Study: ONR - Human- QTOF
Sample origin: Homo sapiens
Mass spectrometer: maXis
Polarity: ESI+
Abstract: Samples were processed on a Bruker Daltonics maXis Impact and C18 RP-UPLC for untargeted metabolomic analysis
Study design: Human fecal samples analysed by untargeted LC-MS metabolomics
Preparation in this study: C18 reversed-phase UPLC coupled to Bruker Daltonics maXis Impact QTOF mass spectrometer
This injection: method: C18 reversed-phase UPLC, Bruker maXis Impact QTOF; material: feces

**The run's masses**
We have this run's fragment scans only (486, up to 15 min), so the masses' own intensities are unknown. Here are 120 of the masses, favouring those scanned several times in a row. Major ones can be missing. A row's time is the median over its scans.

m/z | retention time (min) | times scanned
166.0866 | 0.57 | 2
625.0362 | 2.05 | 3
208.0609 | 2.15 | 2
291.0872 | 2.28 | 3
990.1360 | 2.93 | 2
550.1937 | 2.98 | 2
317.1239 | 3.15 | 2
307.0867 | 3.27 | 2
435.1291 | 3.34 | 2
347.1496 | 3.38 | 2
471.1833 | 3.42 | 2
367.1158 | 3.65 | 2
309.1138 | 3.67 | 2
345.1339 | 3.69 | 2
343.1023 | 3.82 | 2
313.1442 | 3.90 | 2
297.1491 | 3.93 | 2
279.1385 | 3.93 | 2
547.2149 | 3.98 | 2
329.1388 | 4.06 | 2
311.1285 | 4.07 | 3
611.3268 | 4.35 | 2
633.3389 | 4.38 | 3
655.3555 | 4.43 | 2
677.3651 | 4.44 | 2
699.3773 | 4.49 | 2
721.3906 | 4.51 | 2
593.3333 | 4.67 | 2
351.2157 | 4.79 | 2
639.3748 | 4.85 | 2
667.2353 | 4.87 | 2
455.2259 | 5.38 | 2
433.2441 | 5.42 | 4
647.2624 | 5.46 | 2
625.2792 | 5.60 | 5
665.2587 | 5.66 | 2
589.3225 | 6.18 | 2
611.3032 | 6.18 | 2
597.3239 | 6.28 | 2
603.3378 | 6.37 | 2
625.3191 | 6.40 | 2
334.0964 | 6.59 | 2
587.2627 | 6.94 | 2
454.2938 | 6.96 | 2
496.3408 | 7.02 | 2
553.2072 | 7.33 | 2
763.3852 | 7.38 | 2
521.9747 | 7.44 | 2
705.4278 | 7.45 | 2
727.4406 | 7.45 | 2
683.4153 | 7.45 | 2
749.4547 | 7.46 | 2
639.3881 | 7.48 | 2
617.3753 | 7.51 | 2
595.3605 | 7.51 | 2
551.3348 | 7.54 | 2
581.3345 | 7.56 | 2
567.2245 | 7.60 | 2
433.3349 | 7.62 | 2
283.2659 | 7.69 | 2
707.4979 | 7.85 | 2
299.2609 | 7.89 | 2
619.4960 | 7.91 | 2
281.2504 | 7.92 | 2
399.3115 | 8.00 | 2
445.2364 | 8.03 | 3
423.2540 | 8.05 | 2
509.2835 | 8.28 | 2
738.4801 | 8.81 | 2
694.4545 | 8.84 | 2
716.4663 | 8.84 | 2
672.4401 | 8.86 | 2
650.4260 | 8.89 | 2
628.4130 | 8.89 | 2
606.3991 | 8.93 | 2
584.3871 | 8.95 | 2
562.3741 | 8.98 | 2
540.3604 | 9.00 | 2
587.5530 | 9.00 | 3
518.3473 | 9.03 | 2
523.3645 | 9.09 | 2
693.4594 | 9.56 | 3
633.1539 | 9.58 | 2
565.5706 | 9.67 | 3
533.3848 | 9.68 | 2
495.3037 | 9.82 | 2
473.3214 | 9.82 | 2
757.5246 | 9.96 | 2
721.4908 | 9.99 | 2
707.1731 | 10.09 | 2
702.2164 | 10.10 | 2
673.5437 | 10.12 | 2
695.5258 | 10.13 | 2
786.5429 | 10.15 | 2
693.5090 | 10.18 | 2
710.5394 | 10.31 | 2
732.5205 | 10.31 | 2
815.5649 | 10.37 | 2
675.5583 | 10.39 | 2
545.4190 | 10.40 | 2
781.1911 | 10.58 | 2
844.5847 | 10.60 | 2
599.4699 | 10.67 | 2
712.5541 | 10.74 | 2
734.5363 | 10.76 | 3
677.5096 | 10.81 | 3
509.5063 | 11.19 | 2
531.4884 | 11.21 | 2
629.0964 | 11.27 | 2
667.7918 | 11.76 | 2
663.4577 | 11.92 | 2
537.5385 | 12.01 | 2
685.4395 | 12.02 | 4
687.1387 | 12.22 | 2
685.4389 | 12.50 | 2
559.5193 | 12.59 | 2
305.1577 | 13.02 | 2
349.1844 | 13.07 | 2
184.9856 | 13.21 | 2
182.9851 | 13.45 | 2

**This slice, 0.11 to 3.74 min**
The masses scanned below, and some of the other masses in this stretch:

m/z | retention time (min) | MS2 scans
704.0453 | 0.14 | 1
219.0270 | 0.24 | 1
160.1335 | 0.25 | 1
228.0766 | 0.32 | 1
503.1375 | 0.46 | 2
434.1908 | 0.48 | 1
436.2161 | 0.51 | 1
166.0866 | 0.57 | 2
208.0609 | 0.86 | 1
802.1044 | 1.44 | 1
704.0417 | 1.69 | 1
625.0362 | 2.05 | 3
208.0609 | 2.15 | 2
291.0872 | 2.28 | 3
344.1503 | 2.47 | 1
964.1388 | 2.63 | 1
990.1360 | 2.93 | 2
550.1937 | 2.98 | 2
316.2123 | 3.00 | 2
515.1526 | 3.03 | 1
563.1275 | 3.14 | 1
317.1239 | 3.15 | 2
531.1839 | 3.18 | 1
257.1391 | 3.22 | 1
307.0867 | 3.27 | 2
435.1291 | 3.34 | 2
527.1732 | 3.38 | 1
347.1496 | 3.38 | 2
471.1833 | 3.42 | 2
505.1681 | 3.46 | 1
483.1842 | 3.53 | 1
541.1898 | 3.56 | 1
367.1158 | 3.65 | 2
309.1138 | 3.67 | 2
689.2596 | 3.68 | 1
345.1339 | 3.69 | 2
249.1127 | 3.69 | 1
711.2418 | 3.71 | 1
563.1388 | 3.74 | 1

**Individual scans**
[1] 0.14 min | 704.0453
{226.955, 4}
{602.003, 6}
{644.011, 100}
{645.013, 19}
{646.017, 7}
Formula only (level 4): C19H21ClF3N3O20, [M+H]+.
Peaks:
- 644.011 C18H18ClF3NO19+ loss of CH4N2O
- 602.003 C16H16ClF3NO18+

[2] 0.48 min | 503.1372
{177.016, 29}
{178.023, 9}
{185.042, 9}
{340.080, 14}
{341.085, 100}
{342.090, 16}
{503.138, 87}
Ion C19H28NaO14+, likely [M+Na]+ of C19H28O14; structure open. Likely class: Organooxygen compounds.
Peaks:
- 503.138 C19H28NaO14+ (precursor)
- 341.085 C13H18NaO9+
- 185.042 C6H10NaO5+
- 177.016 C7H6NaO4+
Candidates for C19H28O14 [M+Na]+, with the chance of each:
- COc1cc(O)cc(OC2OC(CO)C(O)C(O)C2O)c1OC1OC(CO)C(O)C(O)C1O (in silico), p=0.11
- COc1c(OC2OC(CO)C(O)C(O)C2O)ccc(OC2OC(CO)C(O)C(O)C2O)c1O (in silico), p=0.04
- COc1cc(OC2OC(CO)C(O)C(O)C2O)cc(O)c1OC1OC(CO)C(O)C(O)C1O (in silico), p=0.04
- none of these, p=0.81

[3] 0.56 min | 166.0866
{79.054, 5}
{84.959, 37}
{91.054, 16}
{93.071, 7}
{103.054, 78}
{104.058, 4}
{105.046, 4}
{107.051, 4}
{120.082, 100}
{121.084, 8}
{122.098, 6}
Putatively Phenylalanine (C9H11NO2, [M+H]+): NC(Cc1ccccc1)C(=O)O.
Peaks:
- 120.082 C8H10N+ phenylalanine immonium
- 103.054 C8H7+ loss of CH5NO2
- 91.054 C7H7+ benzyl/tropylium
- 79.054 C6H7+ loss of C3H5NO2

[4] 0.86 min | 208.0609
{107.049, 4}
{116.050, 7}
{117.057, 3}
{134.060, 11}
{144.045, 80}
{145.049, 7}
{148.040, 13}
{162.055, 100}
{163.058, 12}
Ion C10H10NO4+, likely [M+H]+ of C10H9NO4; structure open.
Peaks:
- 162.055 C9H8NO2+ loss of CH2O2
- 148.040 C8H6NO2+ loss of C2H4O2
- 144.045 C9H6NO+ loss of CH2O2 + H2O
- 134.060 C8H8NO+ loss of C2H2O3
- 116.050 C8H6N+ loss of C2H4O4
Candidates for C10H9NO4 [M+H]+, with the chance of each:
- 2-(7-hydroxy-2-oxo-1,3-dihydroindol-3-yl)acetic acid, O=C(O)CC1C(=O)Nc2c(O)cccc21, p=0.14
- 2-(6-hydroxy-2-oxo-1,3-dihydroindol-3-yl)acetic acid, O=C(O)CC1C(=O)Nc2cc(O)ccc21, p=0.05
- 2-(5-hydroxy-2-oxo-1,3-dihydroindol-3-yl)acetic acid, O=C(O)CC1C(=O)Nc2ccc(O)cc21 (in silico), p=0.03
- none of these, p=0.78

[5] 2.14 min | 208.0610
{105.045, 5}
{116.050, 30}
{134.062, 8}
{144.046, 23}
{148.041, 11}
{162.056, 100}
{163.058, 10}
Ion formula probably C10H10NO4+. This spectrum alone may not be enough to confirm it.
Peaks:
- 162.056 C9H8NO2+ loss of CH2O2
- 116.050 C8H6N+ loss of C2H4O4
Candidates for C10H9NO4 [M+H]+, with the chance of each:
- 2-(7-hydroxy-2-oxo-1,3-dihydroindol-3-yl)acetic acid, O=C(O)CC1C(=O)Nc2c(O)cccc21, p=0.10
- 2-(6-hydroxy-2-oxo-1,3-dihydroindol-3-yl)acetic acid, O=C(O)CC1C(=O)Nc2cc(O)ccc21, p=0.03
- none of these, p=0.87

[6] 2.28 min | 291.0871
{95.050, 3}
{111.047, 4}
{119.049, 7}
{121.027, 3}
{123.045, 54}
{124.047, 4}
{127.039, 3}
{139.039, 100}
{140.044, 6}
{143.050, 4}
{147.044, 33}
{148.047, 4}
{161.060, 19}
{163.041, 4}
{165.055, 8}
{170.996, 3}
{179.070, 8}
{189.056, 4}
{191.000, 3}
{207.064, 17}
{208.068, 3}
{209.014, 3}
[M+H]+ of epicatechin (C15H14O6); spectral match. c1cc(O)c(O)cc1C1Oc2cc(O)cc(O)c2CC1O Alternative with the same formula: 3`,4,4`,5,7-Pentahydroxyflavan (Oc1cc(O)c2c(c1)OC(c1ccc(O)c(O)c1)CC2O).
Peaks:
- 189.056 C11H9O3+
- 179.070 C10H11O3+
- 165.055 C9H9O3+
- 161.060 C10H9O2+
- 147.044 C9H7O2+
- 143.050 C10H7O+
- 139.039 C7H7O3+
- 127.039 C6H7O3+
- 123.045 C7H7O2+
- 119.049 C8H7O+

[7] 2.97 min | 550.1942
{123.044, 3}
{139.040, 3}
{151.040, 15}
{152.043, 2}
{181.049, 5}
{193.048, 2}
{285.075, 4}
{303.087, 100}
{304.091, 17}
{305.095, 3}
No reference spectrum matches. Formula candidates: C23H34N3NaO9P+ 0.27.

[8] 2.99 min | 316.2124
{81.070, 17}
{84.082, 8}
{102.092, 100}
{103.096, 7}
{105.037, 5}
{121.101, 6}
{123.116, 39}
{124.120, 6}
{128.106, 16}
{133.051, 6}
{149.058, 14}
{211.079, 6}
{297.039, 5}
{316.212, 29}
Ion formula probably C16H30NO5+. This spectrum alone may not be enough to confirm it.
Peaks:
- 316.212 C16H30NO5+ (precursor)
- 128.106 C7H14NO+
- 121.101 C9H13+
- 102.092 C5H12NO+
- 84.082 C5H10N+
- 81.070 C6H9+

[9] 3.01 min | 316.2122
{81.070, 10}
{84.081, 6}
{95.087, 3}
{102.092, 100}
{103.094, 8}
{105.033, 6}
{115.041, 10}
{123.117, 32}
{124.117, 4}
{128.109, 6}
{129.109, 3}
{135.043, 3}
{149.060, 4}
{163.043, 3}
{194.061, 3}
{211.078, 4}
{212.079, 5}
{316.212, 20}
Ion C16H30NO5+, likely [M+H]+ of C16H29NO5; structure open.
Peaks:
- 316.212 C16H30NO5+ (precursor)
- 149.060 C9H9O2+
- 123.117 C9H15+
- 105.033 C7H5O+
- 102.092 C5H12NO+
- 84.081 C5H10N+
- 81.070 C6H9+
Candidates for C16H29NO5 [M+H]+, with the chance of each:
- COC(=O)CCC(=O)OCCN1C(C)(C)CC(O)CC1(C)C, p=0.11
- CC1(C)CC(OC(=O)CCCC(=O)O)CC(C)(C)N1CCO (in silico), p=0.03
- COC(=O)CCC(=O)OC1CC(C)(C)N(CCO)C(C)(C)C1 (in silico), p=0.03
- none of these, p=0.83

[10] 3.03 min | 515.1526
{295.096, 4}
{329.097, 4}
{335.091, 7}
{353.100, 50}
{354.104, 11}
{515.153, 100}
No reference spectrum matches. Formula candidates: C21H27N2O13+ 0.35. Neutral losses: C6H10O5 to 353.100.

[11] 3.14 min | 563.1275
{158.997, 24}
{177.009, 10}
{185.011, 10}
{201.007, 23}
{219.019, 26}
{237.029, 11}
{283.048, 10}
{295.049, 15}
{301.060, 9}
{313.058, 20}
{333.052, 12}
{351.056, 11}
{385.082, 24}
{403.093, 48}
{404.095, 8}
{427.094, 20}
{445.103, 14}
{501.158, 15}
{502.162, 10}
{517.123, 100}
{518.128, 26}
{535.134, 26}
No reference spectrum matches. Formula candidates: C24H27N4O8S2+ 0.11. Neutral losses: CH2O2 to 517.123.

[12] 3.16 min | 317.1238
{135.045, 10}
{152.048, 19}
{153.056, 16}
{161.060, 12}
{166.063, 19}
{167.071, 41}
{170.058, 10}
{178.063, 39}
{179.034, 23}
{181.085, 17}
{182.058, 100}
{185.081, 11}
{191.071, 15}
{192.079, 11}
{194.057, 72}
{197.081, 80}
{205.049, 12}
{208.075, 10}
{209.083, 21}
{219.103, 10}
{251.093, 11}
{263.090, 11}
Ion C14H21O8+, likely [M+H]+ of C14H20O8; structure open.
Peaks:
- 219.103 C13H15O3+
- 197.081 C10H13O4+
- 194.057 C10H10O4+•
- 192.079 C11H12O3+•
- 191.071 C11H11O3+
- 185.081 C9H13O4+
- 182.058 C9H10O4+•
- 178.063 C10H10O3+•
- 170.058 C8H10O4+•
- 167.071 C9H11O3+
- 166.063 C9H10O3+•
- 161.060 C10H9O2+
- 152.048 C8H8O3+•
- 135.045 C8H7O2+

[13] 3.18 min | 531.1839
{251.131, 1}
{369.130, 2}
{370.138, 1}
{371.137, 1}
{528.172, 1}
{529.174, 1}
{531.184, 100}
Ion formula probably C25H32NaO11+.

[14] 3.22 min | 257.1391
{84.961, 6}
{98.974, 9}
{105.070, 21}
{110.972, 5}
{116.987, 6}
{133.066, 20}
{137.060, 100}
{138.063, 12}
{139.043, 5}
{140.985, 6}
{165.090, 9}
Ion C13H21O5+, likely [M+H]+ of C13H20O5; structure open. This scan alone may not settle the call.
Peaks:
- 137.060 C8H9O2+
- 133.066 C9H9O+
- 105.070 C8H9+
Candidates for C13H20O5 [M+H]+, with the chance of each:
- 2-[4-(3-Hydroxypropyl)-2-methoxyphenoxy]-1,3-propanediol, COc1cc(CCCO)ccc1OC(CO)CO, p=0.45
- none of these, p=0.55

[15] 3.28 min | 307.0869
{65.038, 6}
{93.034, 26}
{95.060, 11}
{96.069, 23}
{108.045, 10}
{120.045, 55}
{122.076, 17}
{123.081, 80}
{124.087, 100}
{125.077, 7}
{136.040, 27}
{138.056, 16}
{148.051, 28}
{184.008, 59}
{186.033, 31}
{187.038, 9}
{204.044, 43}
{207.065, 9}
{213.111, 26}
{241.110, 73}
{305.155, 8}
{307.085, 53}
Likely Cc1cc(C)nc(NS(=O)(=O)c2ccc(NC=O)cc2)n1 (C13H14N4O3S, [M+H]+).
Peaks:
- 307.085 C13H15N4O3S+ (precursor)
- 241.110 C13H13N4O+ loss of H2O2S
- 204.044 C6H10N3O3S+
- 186.033 C6H8N3O2S+
- 148.051 C7H6N3O+
- 138.056 C7H8NO2+
- 136.040 C7H6NO2+
- 124.087 C6H10N3+
- 123.081 C8H11O+
- 120.045 C7H6NO+
- 108.045 C6H6NO+
- 95.060 C5H7N2+
- 93.034 C6H5O+
- 65.038 C5H5+
Candidates for C13H14N4O3S [M+H]+, with the chance of each:
- Cc1cc(C)nc(NS(=O)(=O)c2ccc(NC=O)cc2)n1, p=0.72
- none of these, p=0.28

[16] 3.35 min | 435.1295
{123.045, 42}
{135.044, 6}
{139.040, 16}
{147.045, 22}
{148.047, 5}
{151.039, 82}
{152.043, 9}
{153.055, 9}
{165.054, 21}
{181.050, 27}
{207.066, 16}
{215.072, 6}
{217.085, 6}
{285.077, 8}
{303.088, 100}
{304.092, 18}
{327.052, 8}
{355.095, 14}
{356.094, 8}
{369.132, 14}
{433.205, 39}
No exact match. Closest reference: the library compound, OCC1OC(Oc2cc(O)c3c(c2)OC(c2ccc(O)c(O)c2)C(O)C3)C(O)C1O ([M+H]+ 423.1286), shifted by +12.0000 (+C). Formula C21H22O10, [M+H]+. Treat the relationship as a lead only.
Peaks:
- 303.088 C16H15O6+
- 285.077 C16H13O5+
- 207.066 C11H11O4+
- 181.050 C9H9O4+
- 165.054 C9H9O3+
- 153.055 C8H9O3+
- 151.039 C8H7O3+
- 147.045 C9H7O2+
- 139.040 C7H7O3+
- 135.044 C8H7O2+
- 123.045 C7H7O2+

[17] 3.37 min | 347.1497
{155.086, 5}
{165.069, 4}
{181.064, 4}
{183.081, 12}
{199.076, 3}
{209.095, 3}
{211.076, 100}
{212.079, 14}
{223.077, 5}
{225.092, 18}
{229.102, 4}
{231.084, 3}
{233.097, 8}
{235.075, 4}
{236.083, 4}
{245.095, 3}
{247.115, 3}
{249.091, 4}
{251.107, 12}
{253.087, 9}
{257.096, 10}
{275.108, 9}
[M+H]+ of C19H22O6; a weak lead is Oc1ccc2cc1-c1cc(ccc1O)CC(O)C(O)CC(O)C(O)C2 or something close to it.
Peaks:
- 275.108 C19H15O2+
- 257.096 C19H13O+
- 253.087 C16H13O3+
- 251.107 C17H15O2+
- 249.091 C17H13O2+
- 233.097 C17H13O+
- 225.092 C15H13O2+
- 211.076 C14H11O2+
- 183.081 C13H11O+
- 155.086 C12H11+
Candidates for C19H22O6 [M+H]+, with the chance of each:
- Oc1ccc2cc1-c1cc(ccc1O)CC(O)C(O)CC(O)C(O)C2, p=0.35
- Oc1ccc2cc1-c1cc(ccc1O)CC(O)C(O)C(O)CC(O)C2, p=0.11
- none of these, p=0.54

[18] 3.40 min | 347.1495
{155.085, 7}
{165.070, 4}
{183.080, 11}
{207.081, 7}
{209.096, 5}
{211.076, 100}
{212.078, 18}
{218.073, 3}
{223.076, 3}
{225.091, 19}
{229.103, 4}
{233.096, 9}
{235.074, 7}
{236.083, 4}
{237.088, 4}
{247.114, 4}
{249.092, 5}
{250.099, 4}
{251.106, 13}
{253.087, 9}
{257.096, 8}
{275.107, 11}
[M+H]+ of C19H22O6; a weak lead is Oc1ccc2cc1-c1cc(ccc1O)CC(O)C(O)CC(O)C(O)C2 or something close to it.
Peaks:
- 275.107 C19H15O2+
- 257.096 C19H13O+
- 253.087 C16H13O3+
- 251.106 C17H15O2+
- 249.092 C17H13O2+
- 233.096 C17H13O+
- 225.091 C15H13O2+
- 211.076 C14H11O2+
- 209.096 C15H13O+
- 183.080 C13H11O+
- 155.085 C12H11+
Candidates for C19H22O6 [M+H]+, with the chance of each:
- Oc1ccc2cc1-c1cc(ccc1O)CC(O)C(O)CC(O)C(O)C2, p=0.35
- Oc1ccc2cc1-c1cc(ccc1O)CC(O)C(O)C(O)CC(O)C2, p=0.11
- none of these, p=0.54

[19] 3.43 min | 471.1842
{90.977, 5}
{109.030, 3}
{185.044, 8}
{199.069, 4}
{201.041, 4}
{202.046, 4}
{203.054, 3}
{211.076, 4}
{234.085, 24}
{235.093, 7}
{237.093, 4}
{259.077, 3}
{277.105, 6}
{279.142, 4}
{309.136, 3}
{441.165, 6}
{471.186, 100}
Ion formula C20H32NaO11+; adduct and structure open. This scan alone may not settle the call.

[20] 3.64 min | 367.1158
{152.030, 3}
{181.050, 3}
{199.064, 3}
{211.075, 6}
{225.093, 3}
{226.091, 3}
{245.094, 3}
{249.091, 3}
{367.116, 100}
Ion formula probably C19H20NaO6+.
Peaks:
- 367.116 C19H20NaO6+ (precursor)
- 249.091 C17H13O2+
- 245.094 C16H14NaO+
- 211.075 C14H11O2+
- 181.050 C9H9O4+

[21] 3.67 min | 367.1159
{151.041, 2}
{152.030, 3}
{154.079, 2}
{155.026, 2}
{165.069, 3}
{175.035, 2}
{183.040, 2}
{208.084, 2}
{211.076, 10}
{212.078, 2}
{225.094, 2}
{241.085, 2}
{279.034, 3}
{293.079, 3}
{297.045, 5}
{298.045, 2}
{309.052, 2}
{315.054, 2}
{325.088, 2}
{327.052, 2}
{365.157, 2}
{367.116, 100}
Ion formula probably C19H20NaO6+.

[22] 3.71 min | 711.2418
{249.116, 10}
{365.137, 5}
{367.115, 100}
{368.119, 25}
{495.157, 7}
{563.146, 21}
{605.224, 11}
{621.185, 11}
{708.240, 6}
Ion formula probably C38H40NaO12+.
Peaks:
- 367.115 C19H20NaO6+
- 365.137 C20H22NaO5+

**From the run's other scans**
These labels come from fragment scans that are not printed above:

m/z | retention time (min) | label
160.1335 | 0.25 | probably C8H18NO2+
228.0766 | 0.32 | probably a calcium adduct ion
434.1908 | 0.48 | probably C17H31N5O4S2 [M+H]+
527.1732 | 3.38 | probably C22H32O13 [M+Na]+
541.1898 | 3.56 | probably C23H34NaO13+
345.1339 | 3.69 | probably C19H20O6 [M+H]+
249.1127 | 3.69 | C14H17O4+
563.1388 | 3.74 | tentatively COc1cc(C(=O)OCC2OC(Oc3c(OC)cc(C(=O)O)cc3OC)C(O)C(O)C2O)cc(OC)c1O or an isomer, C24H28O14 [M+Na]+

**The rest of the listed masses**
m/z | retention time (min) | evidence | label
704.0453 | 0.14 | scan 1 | probably C19H21ClF3N3O20 [M+H]+
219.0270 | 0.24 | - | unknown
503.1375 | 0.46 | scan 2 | probably C19H28O14 [M+Na]+
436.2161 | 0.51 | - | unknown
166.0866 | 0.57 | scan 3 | putatively Phenylalanine, C9H11NO2 [M+H]+
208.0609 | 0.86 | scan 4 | probably C10H9NO4 [M+H]+
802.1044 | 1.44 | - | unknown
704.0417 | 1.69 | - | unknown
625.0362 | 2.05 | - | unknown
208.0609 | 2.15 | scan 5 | tentatively C10H10NO4+
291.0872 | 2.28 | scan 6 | putatively epicatechin or an isomer, C15H14O6 [M+H]+
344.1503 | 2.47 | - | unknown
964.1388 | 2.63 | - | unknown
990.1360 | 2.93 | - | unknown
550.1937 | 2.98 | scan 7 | unknown
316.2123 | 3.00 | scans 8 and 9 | probably C16H29NO5 [M+H]+
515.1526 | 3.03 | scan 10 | unknown
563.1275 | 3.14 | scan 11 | unknown
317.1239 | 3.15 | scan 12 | probably C14H20O8 [M+H]+
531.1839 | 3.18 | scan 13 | tentatively C25H32NaO11+
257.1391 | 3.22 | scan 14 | probably C13H20O5 [M+H]+
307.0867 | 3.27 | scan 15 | likely Cc1cc(C)nc(NS(=O)(=O)c2ccc(NC=O)cc2)n1, C13H14N4O3S [M+H]+
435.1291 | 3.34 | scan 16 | probably C21H22O10 [M+H]+
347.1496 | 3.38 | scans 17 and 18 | tentatively Oc1ccc2cc1-c1cc(ccc1O)CC(O)C(O)CC(O)C(O)C2 or an isomer, C19H22O6 [M+H]+
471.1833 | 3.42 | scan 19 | probably C20H32NaO11+
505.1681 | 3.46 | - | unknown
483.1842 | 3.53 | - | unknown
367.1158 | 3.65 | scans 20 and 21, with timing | probably [M+Na]+ of the molecule that gives 345.1339 (C19H20O6)
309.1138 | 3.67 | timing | probably [M+H-2H2O]+ of the molecule that gives 345.1339 (C19H20O6)
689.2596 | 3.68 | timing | probably [2M+H]+ of the molecule that gives 345.1339 (C19H20O6)
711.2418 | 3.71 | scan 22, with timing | probably [2M+Na]+ of the molecule that gives 345.1339 (C19H20O6)

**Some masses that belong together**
- At 3.69 min, 5 masses probably come from one molecule, C19H20O6: 345.1339 [M+H]+, 367.1158 [M+Na]+, 309.1138 [M+H-2H2O]+, 689.2596 [2M+H]+ and 711.2418 [2M+Na]+.